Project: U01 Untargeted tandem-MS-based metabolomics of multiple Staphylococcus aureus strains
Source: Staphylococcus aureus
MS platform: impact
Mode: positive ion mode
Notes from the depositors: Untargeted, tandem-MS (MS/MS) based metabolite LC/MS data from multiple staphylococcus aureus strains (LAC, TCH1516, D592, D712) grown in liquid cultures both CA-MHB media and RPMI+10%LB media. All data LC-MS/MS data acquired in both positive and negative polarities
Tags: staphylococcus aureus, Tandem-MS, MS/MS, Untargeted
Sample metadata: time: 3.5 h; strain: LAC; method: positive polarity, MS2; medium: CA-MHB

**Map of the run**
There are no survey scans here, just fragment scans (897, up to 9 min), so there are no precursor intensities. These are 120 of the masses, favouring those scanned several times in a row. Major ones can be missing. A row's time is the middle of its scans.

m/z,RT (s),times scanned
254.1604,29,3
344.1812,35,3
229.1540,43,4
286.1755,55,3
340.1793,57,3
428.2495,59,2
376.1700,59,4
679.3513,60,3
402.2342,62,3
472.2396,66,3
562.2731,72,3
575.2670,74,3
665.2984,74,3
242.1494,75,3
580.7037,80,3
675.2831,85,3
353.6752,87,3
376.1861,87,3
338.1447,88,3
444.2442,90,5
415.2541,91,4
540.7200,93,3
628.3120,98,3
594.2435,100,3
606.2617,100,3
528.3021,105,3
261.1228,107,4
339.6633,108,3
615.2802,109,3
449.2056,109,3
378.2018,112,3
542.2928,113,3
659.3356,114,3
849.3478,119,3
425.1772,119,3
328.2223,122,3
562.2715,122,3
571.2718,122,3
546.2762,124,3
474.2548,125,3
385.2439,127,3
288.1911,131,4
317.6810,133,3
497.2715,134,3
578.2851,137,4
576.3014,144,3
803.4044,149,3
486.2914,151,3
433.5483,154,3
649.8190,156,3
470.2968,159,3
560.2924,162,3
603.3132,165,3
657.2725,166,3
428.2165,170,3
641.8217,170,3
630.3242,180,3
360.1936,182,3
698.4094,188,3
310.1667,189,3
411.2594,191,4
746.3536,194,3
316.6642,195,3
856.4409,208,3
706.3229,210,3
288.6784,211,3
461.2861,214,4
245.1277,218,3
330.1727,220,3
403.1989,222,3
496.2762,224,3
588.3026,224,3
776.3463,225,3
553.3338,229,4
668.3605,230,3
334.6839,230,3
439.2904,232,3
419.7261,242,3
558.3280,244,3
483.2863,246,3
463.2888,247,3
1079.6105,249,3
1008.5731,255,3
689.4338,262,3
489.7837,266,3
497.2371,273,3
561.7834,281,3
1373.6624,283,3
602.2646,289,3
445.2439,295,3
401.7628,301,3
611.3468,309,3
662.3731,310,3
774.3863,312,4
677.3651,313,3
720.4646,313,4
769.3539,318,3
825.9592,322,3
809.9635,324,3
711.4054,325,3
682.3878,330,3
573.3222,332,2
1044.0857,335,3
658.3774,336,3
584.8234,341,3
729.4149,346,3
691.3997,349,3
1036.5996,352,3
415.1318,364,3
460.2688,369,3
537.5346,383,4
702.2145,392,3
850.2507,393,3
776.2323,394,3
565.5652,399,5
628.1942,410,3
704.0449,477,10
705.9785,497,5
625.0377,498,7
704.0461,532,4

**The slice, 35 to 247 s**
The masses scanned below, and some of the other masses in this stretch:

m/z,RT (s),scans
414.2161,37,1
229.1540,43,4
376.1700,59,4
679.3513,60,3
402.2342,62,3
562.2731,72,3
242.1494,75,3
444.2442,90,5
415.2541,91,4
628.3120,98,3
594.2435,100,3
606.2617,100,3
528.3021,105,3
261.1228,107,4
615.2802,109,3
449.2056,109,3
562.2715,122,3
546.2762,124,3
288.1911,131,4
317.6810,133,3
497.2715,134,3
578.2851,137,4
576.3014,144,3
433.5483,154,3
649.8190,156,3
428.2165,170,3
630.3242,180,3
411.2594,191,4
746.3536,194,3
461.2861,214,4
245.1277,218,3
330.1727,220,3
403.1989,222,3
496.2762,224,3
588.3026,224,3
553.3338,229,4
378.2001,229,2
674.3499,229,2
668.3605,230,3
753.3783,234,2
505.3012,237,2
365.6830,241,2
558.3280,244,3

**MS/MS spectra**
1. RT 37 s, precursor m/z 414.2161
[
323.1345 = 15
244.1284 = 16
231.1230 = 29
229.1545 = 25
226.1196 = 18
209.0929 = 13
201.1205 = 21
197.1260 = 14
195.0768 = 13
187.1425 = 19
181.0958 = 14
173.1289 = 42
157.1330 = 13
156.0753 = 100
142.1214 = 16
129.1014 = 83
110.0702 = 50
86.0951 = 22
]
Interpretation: Small ions: 86.0951 C5H12N+. Often a marker: 86.0951 (leucine or isoleucine immonium); isomers are possible. Formula: undetermined. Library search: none.

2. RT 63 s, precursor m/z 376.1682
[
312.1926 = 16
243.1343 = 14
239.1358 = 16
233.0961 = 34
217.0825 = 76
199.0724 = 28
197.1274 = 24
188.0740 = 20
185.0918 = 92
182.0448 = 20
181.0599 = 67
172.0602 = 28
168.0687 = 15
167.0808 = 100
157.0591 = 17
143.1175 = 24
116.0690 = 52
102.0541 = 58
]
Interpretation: Likely formula C15H25N3O8 ([M+H]+, ion C15H26N3O8+). Likely class: Polypeptides.
Peaks:
  m/z 102.0541 C4H8NO2+
  m/z 116.0690 C5H10NO2+
  m/z 143.1175 C7H15N2O+
  m/z 157.0591 C6H9N2O3+
  m/z 167.0808 C8H11N2O2+
  m/z 172.0602 C7H10NO4+
  m/z 181.0599 C8H9N2O3+
  m/z 182.0448 C8H8NO4+
  m/z 185.0918 C8H13N2O3+
  m/z 197.1274 C10H17N2O2+
  m/z 217.0825 C8H13N2O5+
  m/z 243.1343 C11H19N2O4+

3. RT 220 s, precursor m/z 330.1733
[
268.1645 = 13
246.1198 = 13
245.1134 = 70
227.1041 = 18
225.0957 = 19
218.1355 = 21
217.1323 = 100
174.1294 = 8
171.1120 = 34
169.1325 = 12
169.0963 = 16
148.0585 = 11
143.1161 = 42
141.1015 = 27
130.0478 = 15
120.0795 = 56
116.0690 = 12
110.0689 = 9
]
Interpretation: Small ions: 116.0690 C5H10NO2+. Formula: undetermined. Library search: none.

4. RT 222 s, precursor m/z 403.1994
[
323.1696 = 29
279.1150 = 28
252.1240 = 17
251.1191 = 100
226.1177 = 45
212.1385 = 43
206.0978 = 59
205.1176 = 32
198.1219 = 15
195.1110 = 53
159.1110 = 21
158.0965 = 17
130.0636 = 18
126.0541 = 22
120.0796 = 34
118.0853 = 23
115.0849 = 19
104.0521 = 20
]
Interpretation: Small ions: 158.0965 C11H12N+, 118.0853 C5H12NO2+, 115.0849 C5H11N2O+. Formula: undetermined. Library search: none.

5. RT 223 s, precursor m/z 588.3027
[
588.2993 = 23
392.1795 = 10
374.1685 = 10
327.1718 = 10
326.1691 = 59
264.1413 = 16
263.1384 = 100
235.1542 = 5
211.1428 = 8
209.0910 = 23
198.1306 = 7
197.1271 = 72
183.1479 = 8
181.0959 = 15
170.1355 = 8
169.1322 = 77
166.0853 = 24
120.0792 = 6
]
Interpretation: [M+H]+ of C29H41N5O8; probably CC(C)C(NC(=O)C1CCCN1)C(=O)NC(CCC(=O)O)C(=O)N1CCCC1C(=O)NC(Cc1ccccc1)C(=O)O or a near isomer. Likely class: Polypeptides.
Peaks:
  m/z 120.0792 C8H10N+
  m/z 166.0853 C9H12NO2+
  m/z 169.1322 C9H17N2O+
  m/z 181.0959 C9H13N2O2+
  m/z 183.1479 C10H19N2O+
  m/z 197.1271 C10H17N2O2+
  m/z 209.0910 C10H13N2O3+
  m/z 211.1428 C11H19N2O2+
  m/z 263.1384 C14H19N2O3+
  m/z 326.1691 C15H24N3O5+
  m/z 374.1685 C19H24N3O5+
  m/z 392.1795 C19H26N3O6+
  m/z 588.2993 C29H42N5O8+ (precursor)

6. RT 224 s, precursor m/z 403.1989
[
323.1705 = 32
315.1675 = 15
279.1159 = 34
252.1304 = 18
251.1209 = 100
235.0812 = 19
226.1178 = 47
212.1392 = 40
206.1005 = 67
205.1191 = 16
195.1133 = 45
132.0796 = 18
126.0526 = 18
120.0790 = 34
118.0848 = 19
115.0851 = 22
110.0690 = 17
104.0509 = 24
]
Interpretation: Small ions: 118.0848 C5H12NO2+, 115.0851 C5H11N2O+. Formula: undetermined. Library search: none.

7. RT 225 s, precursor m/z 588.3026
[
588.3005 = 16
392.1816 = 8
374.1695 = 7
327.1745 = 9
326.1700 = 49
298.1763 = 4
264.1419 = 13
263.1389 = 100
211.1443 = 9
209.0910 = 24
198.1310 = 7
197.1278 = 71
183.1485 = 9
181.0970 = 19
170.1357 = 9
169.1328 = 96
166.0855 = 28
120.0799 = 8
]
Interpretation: [M+H]+ of C29H41N5O8; probably CC(C)C(NC(=O)C1CCCN1)C(=O)NC(CCC(=O)O)C(=O)N1CCCC1C(=O)NC(Cc1ccccc1)C(=O)O or a near isomer. Likely class: Polypeptides.
Peaks:
  m/z 120.0799 C8H10N+
  m/z 166.0855 C9H12NO2+
  m/z 169.1328 C9H17N2O+
  m/z 181.0970 C9H13N2O2+
  m/z 183.1485 C10H19N2O+
  m/z 197.1278 C10H17N2O2+
  m/z 209.0910 C10H13N2O3+
  m/z 211.1443 C11H19N2O2+
  m/z 263.1389 C14H19N2O3+
  m/z 326.1700 C15H24N3O5+
  m/z 374.1695 C19H24N3O5+
  m/z 588.3005 C29H42N5O8+ (precursor)

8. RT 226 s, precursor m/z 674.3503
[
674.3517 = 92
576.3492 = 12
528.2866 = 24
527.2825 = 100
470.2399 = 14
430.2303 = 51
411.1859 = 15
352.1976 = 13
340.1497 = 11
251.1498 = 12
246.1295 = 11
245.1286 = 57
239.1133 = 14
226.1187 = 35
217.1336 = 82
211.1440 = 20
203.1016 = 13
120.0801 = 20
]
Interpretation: [M+H]+ of C32H47N7O9; probably CC(C)C(NC(=O)C(CO)NC(=O)C(CCC(N)=O)NC(=O)C1CCCN1C(=O)C1CCCN1C(=O)C(N)Cc1ccccc1)C(=O)O or a near isomer. Likely class: Polypeptides.
Peaks:
  m/z 120.0801 C8H10N+
  m/z 211.1440 C11H19N2O2+
  m/z 217.1336 C13H17N2O+
  m/z 245.1286 C14H17N2O2+
  m/z 576.3492 C28H46N7O6+ (C4H2O3 lost)
  m/z 674.3517 C32H48N7O9+ (precursor)

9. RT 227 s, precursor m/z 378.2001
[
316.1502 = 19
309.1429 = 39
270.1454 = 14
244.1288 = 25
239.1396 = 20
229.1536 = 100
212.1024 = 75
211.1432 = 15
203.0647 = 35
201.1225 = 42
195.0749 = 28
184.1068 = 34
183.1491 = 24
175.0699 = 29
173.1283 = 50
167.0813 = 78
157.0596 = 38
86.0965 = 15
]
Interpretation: Tentative composition C19H28N3O5+. A better scan would help confirm this.
Peaks:
  m/z 86.0965 C5H12N+
  m/z 157.0596 C6H9N2O3+
  m/z 167.0813 C8H11N2O2+
  m/z 173.1283 C8H17N2O2+
  m/z 175.0699 C6H11N2O4+
  m/z 183.1491 C10H19N2O+
  m/z 184.1068 C8H14N3O2+
  m/z 195.0749 C9H11N2O3+
  m/z 201.1225 C9H17N2O3+
  m/z 203.0647 C7H11N2O5+
  m/z 211.1432 C11H19N2O2+
  m/z 212.1024 C9H14N3O3+
  m/z 229.1536 C11H21N2O3+
  m/z 239.1396 C12H19N2O3+
  m/z 244.1288 C10H18N3O4+
  m/z 309.1429 C15H21N2O5+ (C4H7N lost)
  m/z 316.1502 C18H22NO4+ (CH6N2O lost)

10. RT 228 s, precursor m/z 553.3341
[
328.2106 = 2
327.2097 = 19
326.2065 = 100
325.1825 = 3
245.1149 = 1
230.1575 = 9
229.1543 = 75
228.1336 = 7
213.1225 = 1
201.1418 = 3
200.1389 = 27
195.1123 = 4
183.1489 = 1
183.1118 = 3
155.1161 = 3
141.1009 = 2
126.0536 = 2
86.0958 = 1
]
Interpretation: Tentatively CCC(C)C(NC(=O)C(N)CC(N)=O)C(=O)N1CCCC1C(=O)N1CCCC1C(=O)NC(CC(C)C)C(=O)O or a related isomer (C26H44N6O7, [M+H]+). Likely class: Polypeptides.
Peaks:
  m/z 200.1389 C9H18N3O2+
  m/z 228.1336 C10H18N3O3+
  m/z 229.1543 C11H21N2O3+
  m/z 326.2065 C16H28N3O4+

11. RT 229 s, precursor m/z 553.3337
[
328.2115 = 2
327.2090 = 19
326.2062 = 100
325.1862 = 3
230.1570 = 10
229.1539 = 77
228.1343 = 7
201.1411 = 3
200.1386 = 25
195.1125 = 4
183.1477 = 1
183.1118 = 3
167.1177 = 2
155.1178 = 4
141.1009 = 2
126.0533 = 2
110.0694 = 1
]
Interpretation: Tentatively CCC(C)C(NC(=O)C(N)CC(N)=O)C(=O)N1CCCC1C(=O)N1CCCC1C(=O)NC(CC(C)C)C(=O)O or a related isomer (C26H44N6O7, [M+H]+). Likely class: Polypeptides.
Peaks:
  m/z 200.1386 C9H18N3O2+
  m/z 229.1539 C11H21N2O3+
  m/z 326.2062 C16H28N3O4+

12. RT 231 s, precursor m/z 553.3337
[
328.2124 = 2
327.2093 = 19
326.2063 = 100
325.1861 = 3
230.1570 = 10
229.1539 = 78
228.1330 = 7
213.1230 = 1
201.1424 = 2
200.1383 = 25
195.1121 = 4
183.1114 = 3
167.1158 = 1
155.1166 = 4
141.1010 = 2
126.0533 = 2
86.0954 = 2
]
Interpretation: Tentatively CCC(C)C(NC(=O)C(N)CC(N)=O)C(=O)N1CCCC1C(=O)N1CCCC1C(=O)NC(CC(C)C)C(=O)O or a related isomer (C26H44N6O7, [M+H]+). Likely class: Polypeptides.
Peaks:
  m/z 155.1166 C8H15N2O+
  m/z 200.1383 C9H18N3O2+
  m/z 228.1330 C10H18N3O3+
  m/z 229.1539 C11H21N2O3+
  m/z 326.2063 C16H28N3O4+

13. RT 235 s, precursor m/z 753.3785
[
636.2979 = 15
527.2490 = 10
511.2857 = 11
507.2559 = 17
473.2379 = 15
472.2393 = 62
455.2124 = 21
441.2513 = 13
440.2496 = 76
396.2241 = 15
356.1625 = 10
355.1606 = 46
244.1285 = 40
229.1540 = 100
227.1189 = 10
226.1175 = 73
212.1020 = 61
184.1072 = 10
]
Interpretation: Likely formula C33H52N8O12 ([M+H]+, ion C33H53N8O12+).
Peaks:
  m/z 184.1072 C8H14N3O2+
  m/z 212.1020 C9H14N3O3+
  m/z 226.1175 C10H16N3O3+
  m/z 229.1540 C11H21N2O3+

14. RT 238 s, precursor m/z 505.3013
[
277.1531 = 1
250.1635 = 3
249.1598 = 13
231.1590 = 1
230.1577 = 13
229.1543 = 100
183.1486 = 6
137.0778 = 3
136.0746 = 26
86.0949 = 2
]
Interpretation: Tentatively CCC(C)C(NC(=O)C1CCCN1C(=O)C(NC(=O)C(N)Cc1ccc(O)cc1)C(C)CC)C(=O)O or a related isomer (C26H40N4O6, [M+H]+). Likely class: Polypeptides.
Peaks:
  m/z 136.0746 C8H10NO+
  m/z 183.1486 C10H19N2O+
  m/z 229.1543 C11H21N2O3+
  m/z 249.1598 C14H21N2O2+
Chance of each structure for C26H40N4O6 [M+H]+:
  CCC(C)C(NC(=O)C1CCCN1C(=O)C(NC(=O)C(N)Cc1ccc(O)cc1)C(C)CC)C(=O)O: 0.38
  CCC(C)C(NC(=O)C1CCCN1C(=O)C(CC(C)C)NC(=O)C(N)Cc1ccc(O)cc1)C(=O)O (in silico): 0.03
  CCC(C)C(NC(=O)C(N)Cc1ccc(O)cc1)C(=O)N1CCCC1C(=O)NC(CC(C)C)C(=O)O (in silico): 0.03
  other: 0.56

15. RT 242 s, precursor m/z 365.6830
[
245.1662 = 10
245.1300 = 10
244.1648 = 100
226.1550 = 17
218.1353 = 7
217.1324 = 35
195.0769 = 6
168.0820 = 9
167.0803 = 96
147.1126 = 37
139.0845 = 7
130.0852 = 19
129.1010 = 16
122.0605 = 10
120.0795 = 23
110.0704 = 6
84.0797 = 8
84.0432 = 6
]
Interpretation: Small ions: 122.0605 C7H8NO+, 84.0797 C5H10N+. Formula: undetermined. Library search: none.

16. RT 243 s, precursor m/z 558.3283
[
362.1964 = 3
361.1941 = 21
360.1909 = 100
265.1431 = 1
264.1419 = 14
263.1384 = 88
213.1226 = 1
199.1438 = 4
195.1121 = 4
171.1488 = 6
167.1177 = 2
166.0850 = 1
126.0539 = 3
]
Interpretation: [M+H]+ of C29H43N5O6; probably CC(C)C(N)C(=O)NC(C(=O)N1CCCC1C(=O)N1CCCC1C(=O)NC(Cc1ccccc1)C(=O)O)C(C)C or a near isomer. Likely class: Polypeptides.
Peaks:
  m/z 171.1488 C9H19N2O+
  m/z 195.1121 C10H15N2O2+
  m/z 263.1384 C14H19N2O3+
  m/z 360.1909 C19H26N3O4+

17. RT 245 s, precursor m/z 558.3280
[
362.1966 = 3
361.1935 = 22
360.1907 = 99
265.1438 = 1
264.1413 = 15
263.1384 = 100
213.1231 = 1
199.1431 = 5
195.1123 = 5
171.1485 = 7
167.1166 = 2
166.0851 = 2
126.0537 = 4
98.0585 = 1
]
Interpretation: [M+H]+ of C29H43N5O6; probably CC(C)C(N)C(=O)NC(C(=O)N1CCCC1C(=O)N1CCCC1C(=O)NC(Cc1ccccc1)C(=O)O)C(C)C or a near isomer. Likely class: Polypeptides.
Peaks:
  m/z 126.0537 C6H8NO2+
  m/z 171.1485 C9H19N2O+
  m/z 195.1123 C10H15N2O2+
  m/z 199.1431 C10H19N2O2+
  m/z 263.1384 C14H19N2O3+
  m/z 360.1907 C19H26N3O4+

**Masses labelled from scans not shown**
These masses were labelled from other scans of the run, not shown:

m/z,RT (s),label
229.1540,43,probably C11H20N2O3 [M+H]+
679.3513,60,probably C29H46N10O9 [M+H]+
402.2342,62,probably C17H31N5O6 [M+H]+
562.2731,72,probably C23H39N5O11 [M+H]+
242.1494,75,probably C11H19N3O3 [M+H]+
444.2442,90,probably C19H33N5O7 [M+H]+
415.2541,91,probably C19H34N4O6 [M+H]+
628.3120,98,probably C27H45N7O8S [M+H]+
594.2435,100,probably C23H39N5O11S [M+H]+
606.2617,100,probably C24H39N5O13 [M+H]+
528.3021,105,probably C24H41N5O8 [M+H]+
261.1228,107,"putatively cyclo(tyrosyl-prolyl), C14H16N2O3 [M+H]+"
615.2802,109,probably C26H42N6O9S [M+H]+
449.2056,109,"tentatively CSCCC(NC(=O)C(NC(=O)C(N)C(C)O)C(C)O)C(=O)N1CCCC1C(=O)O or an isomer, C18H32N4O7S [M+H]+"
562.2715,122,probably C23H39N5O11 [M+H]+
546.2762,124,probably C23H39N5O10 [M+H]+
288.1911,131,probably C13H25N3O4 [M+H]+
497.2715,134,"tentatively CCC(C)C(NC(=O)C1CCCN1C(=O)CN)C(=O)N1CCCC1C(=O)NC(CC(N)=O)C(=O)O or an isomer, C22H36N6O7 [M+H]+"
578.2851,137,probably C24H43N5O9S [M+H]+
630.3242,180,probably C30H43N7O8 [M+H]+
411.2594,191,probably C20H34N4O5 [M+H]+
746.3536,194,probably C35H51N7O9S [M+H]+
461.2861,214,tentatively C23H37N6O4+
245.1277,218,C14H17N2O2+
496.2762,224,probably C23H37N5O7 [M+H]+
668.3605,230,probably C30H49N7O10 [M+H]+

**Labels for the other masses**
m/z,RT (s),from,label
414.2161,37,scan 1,unknown
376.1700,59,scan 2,probably C15H25N3O8 [M+H]+
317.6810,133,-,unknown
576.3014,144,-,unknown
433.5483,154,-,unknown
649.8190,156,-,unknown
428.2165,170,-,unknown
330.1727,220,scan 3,unknown
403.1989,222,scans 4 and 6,unknown
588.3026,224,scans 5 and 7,"likely CC(C)C(NC(=O)C1CCCN1)C(=O)NC(CCC(=O)O)C(=O)N1CCCC1C(=O)NC(Cc1ccccc1)C(=O)O or an isomer, C29H41N5O8 [M+H]+"
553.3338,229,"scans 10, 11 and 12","tentatively CCC(C)C(NC(=O)C(N)CC(N)=O)C(=O)N1CCCC1C(=O)N1CCCC1C(=O)NC(CC(C)C)C(=O)O or an isomer, C26H44N6O7 [M+H]+"
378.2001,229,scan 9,tentatively C19H28N3O5+
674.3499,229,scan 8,"likely CC(C)C(NC(=O)C(CO)NC(=O)C(CCC(N)=O)NC(=O)C1CCCN1C(=O)C1CCCN1C(=O)C(N)Cc1ccccc1)C(=O)O or an isomer, C32H47N7O9 [M+H]+"
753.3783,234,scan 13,probably C33H52N8O12 [M+H]+
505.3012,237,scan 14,"tentatively CCC(C)C(NC(=O)C1CCCN1C(=O)C(NC(=O)C(N)Cc1ccc(O)cc1)C(C)CC)C(=O)O or an isomer, C26H40N4O6 [M+H]+"
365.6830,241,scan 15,unknown
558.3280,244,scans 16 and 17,"likely CC(C)C(N)C(=O)NC(C(=O)N1CCCC1C(=O)N1CCCC1C(=O)NC(Cc1ccccc1)C(=O)O)C(C)C or an isomer, C29H43N5O6 [M+H]+"